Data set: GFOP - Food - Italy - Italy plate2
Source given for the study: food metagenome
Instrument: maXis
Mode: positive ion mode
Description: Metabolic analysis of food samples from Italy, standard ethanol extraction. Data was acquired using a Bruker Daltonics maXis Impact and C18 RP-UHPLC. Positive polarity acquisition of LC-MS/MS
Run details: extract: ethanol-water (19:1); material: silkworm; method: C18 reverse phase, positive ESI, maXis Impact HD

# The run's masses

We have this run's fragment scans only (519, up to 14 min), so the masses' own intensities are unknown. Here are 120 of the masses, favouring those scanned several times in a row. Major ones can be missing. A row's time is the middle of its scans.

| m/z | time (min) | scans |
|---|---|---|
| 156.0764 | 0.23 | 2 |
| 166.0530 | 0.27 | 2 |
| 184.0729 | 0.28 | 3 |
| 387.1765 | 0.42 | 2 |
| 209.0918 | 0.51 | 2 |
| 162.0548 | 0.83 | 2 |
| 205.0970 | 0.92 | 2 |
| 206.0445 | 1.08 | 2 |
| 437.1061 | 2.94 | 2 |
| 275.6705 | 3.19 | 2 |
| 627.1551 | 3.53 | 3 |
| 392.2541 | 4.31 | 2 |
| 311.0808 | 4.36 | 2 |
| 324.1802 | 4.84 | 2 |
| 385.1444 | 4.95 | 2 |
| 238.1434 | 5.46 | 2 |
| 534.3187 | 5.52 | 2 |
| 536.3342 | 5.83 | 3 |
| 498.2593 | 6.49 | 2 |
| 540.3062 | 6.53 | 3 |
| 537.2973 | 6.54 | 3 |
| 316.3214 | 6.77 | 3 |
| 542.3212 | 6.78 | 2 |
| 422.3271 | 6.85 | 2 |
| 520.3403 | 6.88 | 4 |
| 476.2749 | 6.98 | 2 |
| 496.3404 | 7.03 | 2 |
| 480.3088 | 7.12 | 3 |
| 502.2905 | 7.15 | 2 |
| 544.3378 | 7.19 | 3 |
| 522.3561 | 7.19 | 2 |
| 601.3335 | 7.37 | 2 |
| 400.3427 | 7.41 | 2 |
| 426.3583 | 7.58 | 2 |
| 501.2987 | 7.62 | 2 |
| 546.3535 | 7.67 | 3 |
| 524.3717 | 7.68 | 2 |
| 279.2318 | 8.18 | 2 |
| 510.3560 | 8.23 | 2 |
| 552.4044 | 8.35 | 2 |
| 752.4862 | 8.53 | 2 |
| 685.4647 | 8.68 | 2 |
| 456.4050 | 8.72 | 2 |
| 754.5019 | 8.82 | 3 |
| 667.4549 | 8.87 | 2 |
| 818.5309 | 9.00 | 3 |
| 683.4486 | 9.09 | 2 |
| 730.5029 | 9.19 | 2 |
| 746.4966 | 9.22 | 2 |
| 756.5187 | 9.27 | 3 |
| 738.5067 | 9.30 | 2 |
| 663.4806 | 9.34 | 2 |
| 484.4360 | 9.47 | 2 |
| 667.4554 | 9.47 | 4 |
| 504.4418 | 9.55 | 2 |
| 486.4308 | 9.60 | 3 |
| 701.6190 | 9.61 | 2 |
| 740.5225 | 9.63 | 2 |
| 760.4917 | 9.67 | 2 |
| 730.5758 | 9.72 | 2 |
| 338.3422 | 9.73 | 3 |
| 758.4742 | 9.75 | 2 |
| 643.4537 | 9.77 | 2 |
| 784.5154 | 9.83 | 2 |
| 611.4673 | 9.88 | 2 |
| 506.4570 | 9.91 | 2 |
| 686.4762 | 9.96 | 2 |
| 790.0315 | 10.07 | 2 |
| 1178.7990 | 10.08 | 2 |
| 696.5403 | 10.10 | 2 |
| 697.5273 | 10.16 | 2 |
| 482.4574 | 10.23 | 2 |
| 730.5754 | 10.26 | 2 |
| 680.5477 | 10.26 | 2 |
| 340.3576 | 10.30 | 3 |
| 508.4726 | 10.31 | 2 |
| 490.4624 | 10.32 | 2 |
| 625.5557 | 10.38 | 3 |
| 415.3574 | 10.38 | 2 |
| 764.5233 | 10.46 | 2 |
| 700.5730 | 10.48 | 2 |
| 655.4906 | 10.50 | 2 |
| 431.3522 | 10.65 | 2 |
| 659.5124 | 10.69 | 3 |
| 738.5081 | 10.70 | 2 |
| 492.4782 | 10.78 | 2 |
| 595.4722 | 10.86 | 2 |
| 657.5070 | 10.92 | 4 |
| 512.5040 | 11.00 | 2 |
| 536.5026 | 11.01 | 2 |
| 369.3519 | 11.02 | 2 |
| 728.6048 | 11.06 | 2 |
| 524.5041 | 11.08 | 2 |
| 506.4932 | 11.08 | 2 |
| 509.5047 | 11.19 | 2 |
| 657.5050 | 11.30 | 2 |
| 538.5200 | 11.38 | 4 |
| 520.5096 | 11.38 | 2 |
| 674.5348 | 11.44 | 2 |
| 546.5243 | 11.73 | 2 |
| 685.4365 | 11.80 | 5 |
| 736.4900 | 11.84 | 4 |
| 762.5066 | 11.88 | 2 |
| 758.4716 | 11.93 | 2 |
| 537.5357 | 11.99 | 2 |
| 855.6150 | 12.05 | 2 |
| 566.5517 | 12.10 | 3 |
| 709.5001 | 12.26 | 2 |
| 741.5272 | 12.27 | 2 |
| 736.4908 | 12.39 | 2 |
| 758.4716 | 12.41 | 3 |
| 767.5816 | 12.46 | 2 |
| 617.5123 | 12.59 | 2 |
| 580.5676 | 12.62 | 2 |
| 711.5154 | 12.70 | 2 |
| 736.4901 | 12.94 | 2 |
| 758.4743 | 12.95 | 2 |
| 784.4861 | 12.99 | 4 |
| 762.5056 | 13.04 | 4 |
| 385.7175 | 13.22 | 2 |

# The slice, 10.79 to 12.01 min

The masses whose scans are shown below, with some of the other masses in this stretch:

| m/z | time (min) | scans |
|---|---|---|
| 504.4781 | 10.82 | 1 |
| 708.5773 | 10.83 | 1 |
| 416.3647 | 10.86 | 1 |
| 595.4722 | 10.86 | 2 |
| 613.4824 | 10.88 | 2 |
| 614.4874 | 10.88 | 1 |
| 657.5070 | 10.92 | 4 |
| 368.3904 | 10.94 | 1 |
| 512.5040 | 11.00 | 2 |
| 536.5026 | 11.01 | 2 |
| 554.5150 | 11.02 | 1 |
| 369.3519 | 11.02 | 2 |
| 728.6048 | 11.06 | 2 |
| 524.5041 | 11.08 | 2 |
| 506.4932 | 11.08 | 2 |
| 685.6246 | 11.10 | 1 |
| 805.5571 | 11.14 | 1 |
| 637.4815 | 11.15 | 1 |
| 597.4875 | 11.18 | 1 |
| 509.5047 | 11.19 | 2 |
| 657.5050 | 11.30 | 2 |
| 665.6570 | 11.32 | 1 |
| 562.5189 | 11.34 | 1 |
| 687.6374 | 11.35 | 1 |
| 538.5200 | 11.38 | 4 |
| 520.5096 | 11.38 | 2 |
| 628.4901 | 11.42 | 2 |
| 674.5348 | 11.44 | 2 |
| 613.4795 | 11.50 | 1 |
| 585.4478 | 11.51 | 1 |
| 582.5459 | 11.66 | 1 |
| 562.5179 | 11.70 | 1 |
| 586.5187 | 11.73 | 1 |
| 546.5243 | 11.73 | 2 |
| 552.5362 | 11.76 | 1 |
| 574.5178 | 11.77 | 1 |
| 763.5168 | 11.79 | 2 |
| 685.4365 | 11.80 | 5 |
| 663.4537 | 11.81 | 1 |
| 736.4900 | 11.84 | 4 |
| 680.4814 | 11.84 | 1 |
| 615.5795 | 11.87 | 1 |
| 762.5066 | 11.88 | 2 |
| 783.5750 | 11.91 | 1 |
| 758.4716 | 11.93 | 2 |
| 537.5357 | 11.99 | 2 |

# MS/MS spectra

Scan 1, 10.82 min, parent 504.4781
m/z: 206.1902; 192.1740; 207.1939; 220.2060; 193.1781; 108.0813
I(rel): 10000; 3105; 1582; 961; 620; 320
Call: Formula only (level 4): ion C33H62NO2+; adduct uncertain.
Peak assignments:
  m/z 192.1740 C13H22N+
  m/z 206.1902 C14H24N+
  m/z 220.2060 C15H26N+

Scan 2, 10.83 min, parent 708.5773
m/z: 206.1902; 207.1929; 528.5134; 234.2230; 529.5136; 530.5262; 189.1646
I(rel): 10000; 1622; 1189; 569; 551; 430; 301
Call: Probably HexCer 36:2;O2, C42H79NO8, as [M+H-H2O]+.
Peak assignments:
  m/z 206.1902 C14H24N+
  m/z 528.5134 C36H66NO+

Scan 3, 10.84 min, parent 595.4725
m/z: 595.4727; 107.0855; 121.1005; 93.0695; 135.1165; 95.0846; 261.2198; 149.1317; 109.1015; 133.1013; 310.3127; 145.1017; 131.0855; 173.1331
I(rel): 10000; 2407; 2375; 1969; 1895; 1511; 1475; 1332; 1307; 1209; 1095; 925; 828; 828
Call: Composition C39H63O4+; not identified further.
Peak assignments:
  m/z 93.0695 C7H9+
  m/z 95.0846 C7H11+
  m/z 107.0855 C8H11+
  m/z 109.1015 C8H13+
  m/z 121.1005 C9H13+
  m/z 131.0855 C10H11+
  m/z 133.1013 C10H13+
  m/z 135.1165 C10H15+
  m/z 145.1017 C11H13+
  m/z 149.1317 C11H17+
  m/z 173.1331 C13H17+
  m/z 261.2198 C18H29O+
  m/z 595.4727 C39H63O4+ (precursor)

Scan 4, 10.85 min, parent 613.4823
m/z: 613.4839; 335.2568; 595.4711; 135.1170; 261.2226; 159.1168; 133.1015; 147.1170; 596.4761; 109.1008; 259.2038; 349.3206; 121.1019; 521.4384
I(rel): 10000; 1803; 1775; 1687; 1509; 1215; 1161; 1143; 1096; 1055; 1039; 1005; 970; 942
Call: Ion C39H65O5+, likely [M+H]+ of C39H64O5; structure open. A better scan would help confirm this.
Peak assignments:
  m/z 109.1008 C8H13+
  m/z 121.1019 C9H13+
  m/z 133.1015 C10H13+
  m/z 135.1170 C10H15+
  m/z 147.1170 C11H15+
  m/z 159.1168 C12H15+
  m/z 335.2568 C21H35O3+
  m/z 595.4711 C39H63O4+
  m/z 613.4839 C39H65O5+ (precursor)

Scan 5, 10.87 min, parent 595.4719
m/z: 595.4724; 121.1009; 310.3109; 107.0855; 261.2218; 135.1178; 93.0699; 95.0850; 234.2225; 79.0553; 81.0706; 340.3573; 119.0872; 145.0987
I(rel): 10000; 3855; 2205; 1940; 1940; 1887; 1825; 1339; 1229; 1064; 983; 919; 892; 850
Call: Elutes with scan 4, and the two masses fit one molecule, C39H64O5, as [M+H]+ there and [M+H-H2O]+ here. The ion is then C39H63O4+.
Peak assignments:
  m/z 81.0706 C6H9+
  m/z 93.0699 C7H9+
  m/z 95.0850 C7H11+
  m/z 107.0855 C8H11+
  m/z 121.1009 C9H13+
  m/z 261.2218 C18H29O+
  m/z 595.4724 C39H63O4+ (precursor)

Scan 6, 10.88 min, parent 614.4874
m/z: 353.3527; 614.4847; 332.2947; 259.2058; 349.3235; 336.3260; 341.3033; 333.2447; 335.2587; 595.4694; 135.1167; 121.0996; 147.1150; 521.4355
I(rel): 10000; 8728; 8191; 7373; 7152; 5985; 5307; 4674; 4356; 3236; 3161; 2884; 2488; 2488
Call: Composition C39H65O5+; not identified further. What was isolated is the M+1 isotope of that ion.

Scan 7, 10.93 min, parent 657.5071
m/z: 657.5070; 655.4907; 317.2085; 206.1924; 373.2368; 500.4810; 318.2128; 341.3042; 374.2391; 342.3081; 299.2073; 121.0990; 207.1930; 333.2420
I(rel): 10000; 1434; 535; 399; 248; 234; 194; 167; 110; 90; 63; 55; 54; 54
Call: Composition C39H70NaO6+; not identified further.

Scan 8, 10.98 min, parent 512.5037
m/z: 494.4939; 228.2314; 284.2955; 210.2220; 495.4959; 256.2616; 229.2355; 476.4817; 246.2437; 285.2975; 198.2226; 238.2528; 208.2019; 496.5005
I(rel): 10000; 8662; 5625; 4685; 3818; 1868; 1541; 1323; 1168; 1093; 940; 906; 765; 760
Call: Ion C32H66NO3+; neutral C32H65NO3, RDBE 1; structure open.
Peak assignments:
  m/z 198.2226 C13H28N+
  m/z 210.2220 C14H28N+
  m/z 228.2314 C14H30NO+
  m/z 238.2528 C16H32N+
  m/z 246.2437 C14H32NO2+
  m/z 284.2955 C18H38NO+
  m/z 476.4817 C32H62NO+
  m/z 494.4939 C32H64NO2+

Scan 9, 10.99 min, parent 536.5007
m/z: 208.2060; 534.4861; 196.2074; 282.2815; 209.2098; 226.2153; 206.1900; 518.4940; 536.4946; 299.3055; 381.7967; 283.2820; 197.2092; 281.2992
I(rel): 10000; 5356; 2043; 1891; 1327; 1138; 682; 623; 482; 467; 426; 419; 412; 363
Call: Tentatively the lipid Cer 34:2;O2 (C34H65NO3, [M+H]+).
Peak assignments:
  m/z 206.1900 C14H24N+
  m/z 208.2060 C14H26N+
  m/z 226.2153 C14H28NO+
  m/z 518.4940 C34H64NO2+

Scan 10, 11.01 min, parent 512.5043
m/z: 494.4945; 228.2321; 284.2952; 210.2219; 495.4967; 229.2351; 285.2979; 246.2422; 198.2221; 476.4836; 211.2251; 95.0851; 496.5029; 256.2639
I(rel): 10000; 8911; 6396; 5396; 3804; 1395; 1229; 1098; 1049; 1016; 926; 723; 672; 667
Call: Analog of Cer 38:0;O2; mass difference -84.0939, -C6H12. So [M+H]+ of C32H65NO3. Reads as C6H12 fewer (shorter chain). The formula is firmer than the structure.
Peak assignments:
  m/z 95.0851 C7H11+
  m/z 198.2221 C13H28N+
  m/z 210.2219 C14H28N+
  m/z 228.2321 C14H30NO+
  m/z 246.2422 C14H32NO2+
  m/z 284.2952 C18H38NO+
  m/z 476.4836 C32H62NO+
  m/z 494.4945 C32H64NO2+

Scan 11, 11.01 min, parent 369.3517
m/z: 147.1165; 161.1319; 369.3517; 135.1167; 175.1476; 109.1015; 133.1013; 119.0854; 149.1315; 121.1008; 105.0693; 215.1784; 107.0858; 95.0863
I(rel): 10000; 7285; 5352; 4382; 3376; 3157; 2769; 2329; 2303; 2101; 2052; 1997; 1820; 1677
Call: Composition C27H45+; not identified further. Likely class: Steroids and steroid derivatives.
Peak assignments:
  m/z 95.0863 C7H11+
  m/z 105.0693 C8H9+
  m/z 107.0858 C8H11+
  m/z 109.1015 C8H13+
  m/z 119.0854 C9H11+
  m/z 121.1008 C9H13+
  m/z 133.1013 C10H13+
  m/z 135.1167 C10H15+
  m/z 147.1165 C11H15+
  m/z 149.1315 C11H17+
  m/z 161.1319 C12H17+
  m/z 175.1476 C13H19+
  m/z 215.1784 C16H23+
  m/z 369.3517 C27H45+ (precursor)

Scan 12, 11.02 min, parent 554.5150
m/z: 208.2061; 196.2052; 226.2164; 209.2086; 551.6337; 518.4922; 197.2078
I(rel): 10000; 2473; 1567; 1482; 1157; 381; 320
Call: Ion C34H68NO4+, likely [M+H]+ of C34H67NO4; structure open.
Peak assignments:
  m/z 196.2052 C13H26N+
  m/z 208.2061 C14H26N+
  m/z 226.2164 C14H28NO+

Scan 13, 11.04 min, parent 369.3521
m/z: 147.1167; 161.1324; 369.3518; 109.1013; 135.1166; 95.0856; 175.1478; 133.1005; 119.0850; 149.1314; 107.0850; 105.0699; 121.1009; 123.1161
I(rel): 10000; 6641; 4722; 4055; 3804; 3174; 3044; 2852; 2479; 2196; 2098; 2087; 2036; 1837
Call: Composition C27H45+; not identified further. Likely class: Steroids and steroid derivatives.
Peak assignments:
  m/z 95.0856 C7H11+
  m/z 105.0699 C8H9+
  m/z 107.0850 C8H11+
  m/z 109.1013 C8H13+
  m/z 119.0850 C9H11+
  m/z 121.1009 C9H13+
  m/z 123.1161 C9H15+
  m/z 133.1005 C10H13+
  m/z 135.1166 C10H15+
  m/z 147.1167 C11H15+
  m/z 149.1314 C11H17+
  m/z 161.1324 C12H17+
  m/z 175.1478 C13H19+
  m/z 369.3518 C27H45+ (precursor)

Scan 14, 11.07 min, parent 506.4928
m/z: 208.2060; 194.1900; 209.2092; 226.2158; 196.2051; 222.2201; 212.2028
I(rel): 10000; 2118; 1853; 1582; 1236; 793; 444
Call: Tentatively the lipid Cer 33:1;O2 (C33H65NO3, [M+H-H2O]+).
Peak assignments:
  m/z 194.1900 C13H24N+
  m/z 196.2051 C13H26N+
  m/z 208.2060 C14H26N+
  m/z 226.2158 C14H28NO+

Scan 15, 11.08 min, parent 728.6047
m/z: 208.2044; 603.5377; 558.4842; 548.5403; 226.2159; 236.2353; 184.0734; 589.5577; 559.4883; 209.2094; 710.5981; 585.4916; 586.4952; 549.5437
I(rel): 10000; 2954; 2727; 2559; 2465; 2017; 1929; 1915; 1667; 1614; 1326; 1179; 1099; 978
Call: Composition C42H82NO8+; not identified further.

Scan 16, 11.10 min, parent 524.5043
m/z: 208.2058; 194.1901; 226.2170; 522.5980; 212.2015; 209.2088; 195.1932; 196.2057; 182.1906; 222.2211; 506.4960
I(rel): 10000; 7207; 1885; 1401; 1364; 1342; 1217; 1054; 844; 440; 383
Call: Elutes with scan 14, and together they fit one molecule, C33H65NO3, as [M+H-H2O]+ there and [M+H]+ here. Tentatively the lipid Cer 33:1;O2 (C33H65NO3, [M+H]+).
Peak assignments:
  m/z 182.1906 C12H24N+
  m/z 194.1901 C13H24N+
  m/z 196.2057 C13H26N+
  m/z 208.2058 C14H26N+
  m/z 212.2015 C13H26NO+
  m/z 222.2211 C15H28N+
  m/z 226.2170 C14H28NO+

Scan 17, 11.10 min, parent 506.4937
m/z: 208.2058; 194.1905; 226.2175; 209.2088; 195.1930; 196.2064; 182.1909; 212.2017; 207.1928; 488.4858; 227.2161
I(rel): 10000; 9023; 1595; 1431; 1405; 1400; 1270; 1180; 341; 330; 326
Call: Tentative composition C33H64NO2+.
Peak assignments:
  m/z 182.1909 C12H24N+
  m/z 194.1905 C13H24N+
  m/z 196.2064 C13H26N+
  m/z 208.2058 C14H26N+
  m/z 212.2017 C13H26NO+
  m/z 226.2175 C14H28NO+

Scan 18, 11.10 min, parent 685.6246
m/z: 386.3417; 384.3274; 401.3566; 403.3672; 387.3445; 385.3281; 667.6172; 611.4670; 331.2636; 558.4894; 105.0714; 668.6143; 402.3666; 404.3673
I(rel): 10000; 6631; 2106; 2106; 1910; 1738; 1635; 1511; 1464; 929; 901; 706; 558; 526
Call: Tentative composition C44H81N2O3+.
Candidates for C44H80N2O3 [M+H]+, with the chance of each:
  CCCCCCCCCCCCCCCCCC(=O)NCc1cccc(CNC(=O)CCCCCCCCCCC(O)CCCCCC)c1 (0.26)
  none of these (0.74)
Peak assignments:
  m/z 331.2636 C22H35O2+
  m/z 384.3274 C26H42NO+
  m/z 386.3417 C26H44NO+
  m/z 403.3672 C26H47N2O+
  m/z 558.4894 C36H64NO3+

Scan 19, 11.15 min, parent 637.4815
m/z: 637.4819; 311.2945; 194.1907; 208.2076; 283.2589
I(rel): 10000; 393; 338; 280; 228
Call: Tentative composition C39H66NaO5+. A better scan would help confirm this.

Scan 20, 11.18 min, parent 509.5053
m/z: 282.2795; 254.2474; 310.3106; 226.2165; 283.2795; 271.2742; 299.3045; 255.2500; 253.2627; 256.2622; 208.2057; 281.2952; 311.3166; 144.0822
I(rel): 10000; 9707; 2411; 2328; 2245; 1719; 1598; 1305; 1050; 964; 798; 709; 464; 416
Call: [M+H]+ of C32H64N2O2; a weak lead is N-[2-(tetradecanoylamino)ethyl]hexadecanamide, CCCCCCCCCCCCCCCC(=O)NCCNC(=O)CCCCCCCCCCCCC or something close to it.
Peak assignments:
  m/z 208.2057 C14H26N+
  m/z 226.2165 C14H28NO+
  m/z 253.2627 C16H33N2+
  m/z 254.2474 C16H32NO+
  m/z 256.2622 C16H34NO+
  m/z 271.2742 C16H35N2O+
  m/z 281.2952 C18H37N2+
  m/z 282.2795 C18H36NO+
  m/z 299.3045 C18H39N2O+
  m/z 310.3106 C20H40NO+

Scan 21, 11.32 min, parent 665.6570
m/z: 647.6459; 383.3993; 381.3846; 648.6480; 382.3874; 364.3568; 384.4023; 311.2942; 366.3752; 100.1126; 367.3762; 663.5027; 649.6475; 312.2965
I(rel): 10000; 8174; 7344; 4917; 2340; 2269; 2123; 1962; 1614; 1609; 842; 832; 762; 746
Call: Tentative formulas, best first: C42H85N2O3+, score 0.87. If right, neutral C42H84N2O3, [M+H]+. If C42H85N2O3+: peaks explained: 647.6459 C42H83N2O2+, 383.3993 C24H51N2O+, 381.3846 C24H49N2O+, 364.3568 C24H46NO+, 311.2942 C20H39O2+, 100.1126 C6H14N+. Mass differences fit H2O to 647.6459.

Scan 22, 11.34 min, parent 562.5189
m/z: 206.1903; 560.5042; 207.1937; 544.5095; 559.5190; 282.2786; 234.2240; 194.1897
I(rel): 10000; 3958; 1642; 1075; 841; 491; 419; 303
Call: Tentatively the lipid Cer 36:3;O2 (C36H67NO3, [M+H]+).
Peak assignments:
  m/z 206.1903 C14H24N+
  m/z 282.2786 C18H36NO+
  m/z 544.5095 C36H66NO2+

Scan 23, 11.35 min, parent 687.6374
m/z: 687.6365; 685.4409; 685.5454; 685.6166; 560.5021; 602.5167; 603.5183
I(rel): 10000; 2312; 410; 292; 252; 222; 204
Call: Composition C42H84N2NaO3+; not identified further. This ion alone may not settle the call.

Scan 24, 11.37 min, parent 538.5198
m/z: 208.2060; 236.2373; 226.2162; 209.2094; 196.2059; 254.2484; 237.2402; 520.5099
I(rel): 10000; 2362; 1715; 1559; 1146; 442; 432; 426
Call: Tentatively the lipid Cer 34:1;O2 (C34H67NO3, [M+H]+).
Peak assignments:
  m/z 196.2059 C13H26N+
  m/z 208.2060 C14H26N+
  m/z 226.2162 C14H28NO+
  m/z 236.2373 C16H30N+
  m/z 254.2484 C16H32NO+
  m/z 520.5099 C34H66NO2+

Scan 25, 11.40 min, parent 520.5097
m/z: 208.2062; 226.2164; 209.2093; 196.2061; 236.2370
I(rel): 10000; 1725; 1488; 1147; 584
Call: Comes out with scan 24, and together they fit one molecule, C34H67NO3, as [M+H]+ there and [M+H-H2O]+ here. Probably Cer 34:1;O2, C34H67NO3, as [M+H-H2O]+.
Peak assignments:
  m/z 196.2061 C13H26N+
  m/z 208.2062 C14H26N+
  m/z 226.2164 C14H28NO+
  m/z 236.2370 C16H30N+

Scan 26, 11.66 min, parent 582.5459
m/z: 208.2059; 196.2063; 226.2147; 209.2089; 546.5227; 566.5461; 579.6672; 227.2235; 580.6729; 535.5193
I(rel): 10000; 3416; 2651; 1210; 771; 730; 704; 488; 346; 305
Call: Tentatively the lipid Cer 36:1;O3 (C36H71NO4, [M+H]+).
Peak assignments:
  m/z 196.2063 C13H26N+
  m/z 208.2059 C14H26N+
  m/z 546.5227 C36H68NO2+

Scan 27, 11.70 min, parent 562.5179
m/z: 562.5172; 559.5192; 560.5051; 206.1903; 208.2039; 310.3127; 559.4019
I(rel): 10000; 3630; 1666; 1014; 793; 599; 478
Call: Tentative composition C36H68NO3+. A better scan would help confirm this.

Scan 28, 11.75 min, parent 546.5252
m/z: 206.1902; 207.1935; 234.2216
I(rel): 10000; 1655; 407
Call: Tentative composition C36H68NO2+.
Peak assignments:
  m/z 206.1902 C14H24N+
  m/z 234.2216 C16H28N+

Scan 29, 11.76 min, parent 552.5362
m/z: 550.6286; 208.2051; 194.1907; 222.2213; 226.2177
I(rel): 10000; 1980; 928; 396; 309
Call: Tentative composition C35H70NO3+. Some main peaks are unassigned, so the spectrum may be mixed.

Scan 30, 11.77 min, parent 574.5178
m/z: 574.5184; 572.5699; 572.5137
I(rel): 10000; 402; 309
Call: Tentative composition C35H69NNaO3+. This ion alone may not settle the call.

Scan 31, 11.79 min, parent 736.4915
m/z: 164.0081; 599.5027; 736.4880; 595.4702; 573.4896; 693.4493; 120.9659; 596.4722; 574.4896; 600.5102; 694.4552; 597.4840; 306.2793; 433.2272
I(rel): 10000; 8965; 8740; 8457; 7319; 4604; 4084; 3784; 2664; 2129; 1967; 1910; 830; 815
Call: Composition C39H72NNaO8P+; not identified further. Likely class: Glycerophospholipids.
Peak assignments:
  m/z 164.0081 C2H8NNaO4P+
  m/z 306.2793 C20H36NO+
  m/z 573.4896 C37H65O4+
  m/z 599.5027 C37H68NaO4+
  m/z 693.4493 C37H67NaO8P+
  m/z 736.4880 C39H72NNaO8P+ (precursor)

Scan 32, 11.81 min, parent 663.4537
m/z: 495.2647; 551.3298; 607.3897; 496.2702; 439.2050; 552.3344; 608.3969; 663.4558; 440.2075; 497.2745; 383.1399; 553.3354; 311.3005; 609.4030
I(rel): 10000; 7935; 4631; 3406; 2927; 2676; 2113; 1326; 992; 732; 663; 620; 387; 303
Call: C42H63O4P, seen as [M+H]+. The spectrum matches Tris(2,4-di-tert-butylphenyl)phosphate, CC(C)(C)c1ccc(OP(=O)(Oc2ccc(C(C)(C)C)cc2C(C)(C)C)Oc2ccc(C(C)(C)C)cc2C(C)(C)C)c(C(C)(C)C)c1 (MSI level 2). Belongs to Organic acids and derivatives / Organic phosphoric acids and derivatives.
Peak assignments:
  m/z 383.1399 C22H24O4P+
  m/z 439.2050 C26H32O4P+
  m/z 495.2647 C30H40O4P+
  m/z 551.3298 C34H48O4P+
  m/z 607.3897 C38H56O4P+
  m/z 608.3969 C38H57O4P+•
  m/z 663.4558 C42H64O4P+ (precursor)

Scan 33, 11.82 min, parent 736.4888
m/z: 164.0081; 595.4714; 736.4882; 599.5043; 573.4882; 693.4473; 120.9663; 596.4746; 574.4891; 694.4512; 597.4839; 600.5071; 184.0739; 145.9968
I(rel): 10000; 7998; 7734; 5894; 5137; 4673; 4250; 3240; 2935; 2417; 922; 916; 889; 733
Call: Composition C39H72NNaO8P+; not identified further. Likely class: Glycerophospholipids.
Peak assignments:
  m/z 145.9968 C2H6NNaO3P+
  m/z 164.0081 C2H8NNaO4P+
  m/z 693.4473 C37H67NaO8P+
  m/z 694.4512 C37H68NaO8P+•
  m/z 736.4882 C39H72NNaO8P+ (precursor)

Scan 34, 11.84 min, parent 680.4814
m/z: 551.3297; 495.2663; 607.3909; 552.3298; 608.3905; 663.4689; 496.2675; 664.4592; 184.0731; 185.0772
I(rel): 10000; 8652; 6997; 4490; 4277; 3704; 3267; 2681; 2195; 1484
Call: Appears at about the same time as scan 32, and together they fit one molecule, C42H63O4P, as [M+H]+ there and [M+NH4]+ here. So this ion is probably C42H67NO4P+.
Peak assignments:
  m/z 184.0731 C5H15NO4P+
  m/z 495.2663 C30H40O4P+
  m/z 551.3297 C34H48O4P+
  m/z 607.3909 C38H56O4P+
  m/z 664.4592 C42H65O4P+•

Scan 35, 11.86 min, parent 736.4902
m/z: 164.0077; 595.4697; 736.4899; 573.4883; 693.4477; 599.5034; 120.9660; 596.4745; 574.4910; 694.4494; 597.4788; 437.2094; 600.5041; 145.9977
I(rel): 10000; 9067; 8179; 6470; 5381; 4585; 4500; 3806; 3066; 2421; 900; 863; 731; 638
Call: Ion C39H72NNaO8P+, likely [M+Na]+ of C39H72NO8P; structure open. Likely class: Glycerophospholipids.
Peak assignments:
  m/z 145.9977 C2H6NNaO3P+
  m/z 164.0077 C2H8NNaO4P+
  m/z 573.4883 C37H65O4+
  m/z 693.4477 C37H67NaO8P+
  m/z 736.4899 C39H72NNaO8P+ (precursor)

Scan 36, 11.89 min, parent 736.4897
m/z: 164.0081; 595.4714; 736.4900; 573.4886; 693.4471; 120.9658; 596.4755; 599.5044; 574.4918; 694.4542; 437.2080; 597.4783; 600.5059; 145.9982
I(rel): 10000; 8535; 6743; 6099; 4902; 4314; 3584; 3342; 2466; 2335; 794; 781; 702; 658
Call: Ion C39H72NNaO8P+, likely [M+Na]+ of C39H72NO8P; structure open. Likely class: Glycerophospholipids.
Peak assignments:
  m/z 145.9982 C2H6NNaO3P+
  m/z 164.0081 C2H8NNaO4P+
  m/z 437.2080 C21H35NaO6P+
  m/z 573.4886 C37H65O4+
  m/z 693.4471 C37H67NaO8P+
  m/z 694.4542 C37H68NaO8P+•
  m/z 736.4900 C39H72NNaO8P+ (precursor)

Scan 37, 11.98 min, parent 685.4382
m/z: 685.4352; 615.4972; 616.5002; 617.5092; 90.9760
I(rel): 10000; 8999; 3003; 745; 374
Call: Elutes with scan 32, and the two masses fit one molecule, C42H63O4P, as [M+H]+ there and [M+Na]+ here. So this ion is probably C42H63NaO4P+.

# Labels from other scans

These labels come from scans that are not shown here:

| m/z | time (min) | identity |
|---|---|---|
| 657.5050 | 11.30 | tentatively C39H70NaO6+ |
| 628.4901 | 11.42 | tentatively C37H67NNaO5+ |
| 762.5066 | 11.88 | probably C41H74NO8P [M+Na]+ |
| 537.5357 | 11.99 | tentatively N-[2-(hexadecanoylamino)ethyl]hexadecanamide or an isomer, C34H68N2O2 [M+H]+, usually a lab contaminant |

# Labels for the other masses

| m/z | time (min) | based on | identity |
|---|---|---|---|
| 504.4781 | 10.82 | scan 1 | C33H62NO2+ |
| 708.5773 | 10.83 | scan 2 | likely HexCer 36:2;O2, C42H79NO8 [M+H-H2O]+ |
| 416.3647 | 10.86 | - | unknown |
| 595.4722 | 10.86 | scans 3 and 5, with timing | probably [M+H-H2O]+ of the molecule that gives 613.4824 (C39H64O5) |
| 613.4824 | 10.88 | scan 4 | probably C39H64O5 [M+H]+ |
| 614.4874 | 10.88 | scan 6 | perhaps an isotope peak of C39H65O5+ |
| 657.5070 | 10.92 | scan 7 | probably C39H70NaO6+ |
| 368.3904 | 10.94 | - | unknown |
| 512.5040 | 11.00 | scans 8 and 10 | probably C32H65NO3 [M+H]+ |
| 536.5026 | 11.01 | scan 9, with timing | tentatively Cer 34:2;O2, C34H65NO3 [M+H]+, though it may just be [M+H-H2O]+ of the molecule that gives 554.5150 (C34H67NO4) |
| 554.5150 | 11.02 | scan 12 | probably C34H67NO4 [M+H]+ |
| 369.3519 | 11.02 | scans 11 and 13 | C27H45+ |
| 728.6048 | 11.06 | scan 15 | probably C42H82NO8+ |
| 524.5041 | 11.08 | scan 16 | tentatively Cer 33:1;O2, C33H65NO3 [M+H]+ |
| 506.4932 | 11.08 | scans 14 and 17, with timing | probably [M+H-H2O]+ of the molecule that gives 524.5041 (tentatively Cer 33:1;O2) |
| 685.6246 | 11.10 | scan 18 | tentatively C44H81N2O3+ |
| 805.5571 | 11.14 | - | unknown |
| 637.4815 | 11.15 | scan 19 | tentatively C39H66NaO5+ |
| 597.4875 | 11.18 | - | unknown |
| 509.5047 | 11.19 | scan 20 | tentatively N-[2-(tetradecanoylamino)ethyl]hexadecanamide or an isomer, C32H64N2O2 [M+H]+, usually a lab contaminant |
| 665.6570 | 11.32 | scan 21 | unknown |
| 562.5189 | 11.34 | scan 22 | tentatively Cer 36:3;O2, C36H67NO3 [M+H]+ |
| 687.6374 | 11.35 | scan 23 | probably C42H84N2NaO3+ |
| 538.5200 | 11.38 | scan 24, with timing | probably [M+H]+ of the molecule that gives 520.5096 (likely Cer 34:1;O2) |
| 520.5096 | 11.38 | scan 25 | likely Cer 34:1;O2, C34H67NO3 [M+H-H2O]+ |
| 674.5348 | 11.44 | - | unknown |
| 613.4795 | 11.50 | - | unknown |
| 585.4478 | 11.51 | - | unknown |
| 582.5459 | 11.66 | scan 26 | tentatively Cer 36:1;O3, C36H71NO4 [M+H]+ |
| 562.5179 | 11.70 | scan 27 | tentatively C36H68NO3+ |
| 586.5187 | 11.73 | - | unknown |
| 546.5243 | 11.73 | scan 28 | tentatively C36H68NO2+ |
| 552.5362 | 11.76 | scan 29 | tentatively C35H70NO3+ (the spectrum may be mixed) |
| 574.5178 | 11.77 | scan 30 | tentatively C35H69NNaO3+ |
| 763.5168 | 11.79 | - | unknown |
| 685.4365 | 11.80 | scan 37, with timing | probably [M+Na]+ of the molecule that gives 663.4537 (putatively Tris(2,4-di-tert-butylphenyl)phosphate), usually a lab contaminant |
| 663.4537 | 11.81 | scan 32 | putatively Tris(2,4-di-tert-butylphenyl)phosphate, C42H63O4P [M+H]+, usually a lab contaminant |
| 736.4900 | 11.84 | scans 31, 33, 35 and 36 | probably C39H72NO8P [M+Na]+ |
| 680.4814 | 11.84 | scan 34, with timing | probably [M+NH4]+ of the molecule that gives 663.4537 (putatively Tris(2,4-di-tert-butylphenyl)phosphate), usually a lab contaminant |
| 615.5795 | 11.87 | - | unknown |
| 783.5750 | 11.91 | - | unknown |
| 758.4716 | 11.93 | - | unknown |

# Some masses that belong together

- At 10.88 min, 2 masses probably come from one molecule, C39H64O5: 613.4824 [M+H]+ and 595.4722 [M+H-H2O]+.
- At 11.08 min, 2 masses probably come from one molecule, tentatively Cer 33:1;O2 (C33H65NO3): 524.5041 [M+H]+ and 506.4932 [M+H-H2O]+.
- At 11.38 min, 2 masses probably come from one molecule, likely Cer 34:1;O2 (C34H67NO3): 520.5096 [M+H-H2O]+ and 538.5200 [M+H]+.
- At 11.81 min, 3 masses probably come from one molecule, putatively Tris(2,4-di-tert-butylphenyl)phosphate (C42H63O4P), usually a lab contaminant: 663.4537 [M+H]+, 685.4365 [M+Na]+ and 680.4814 [M+NH4]+.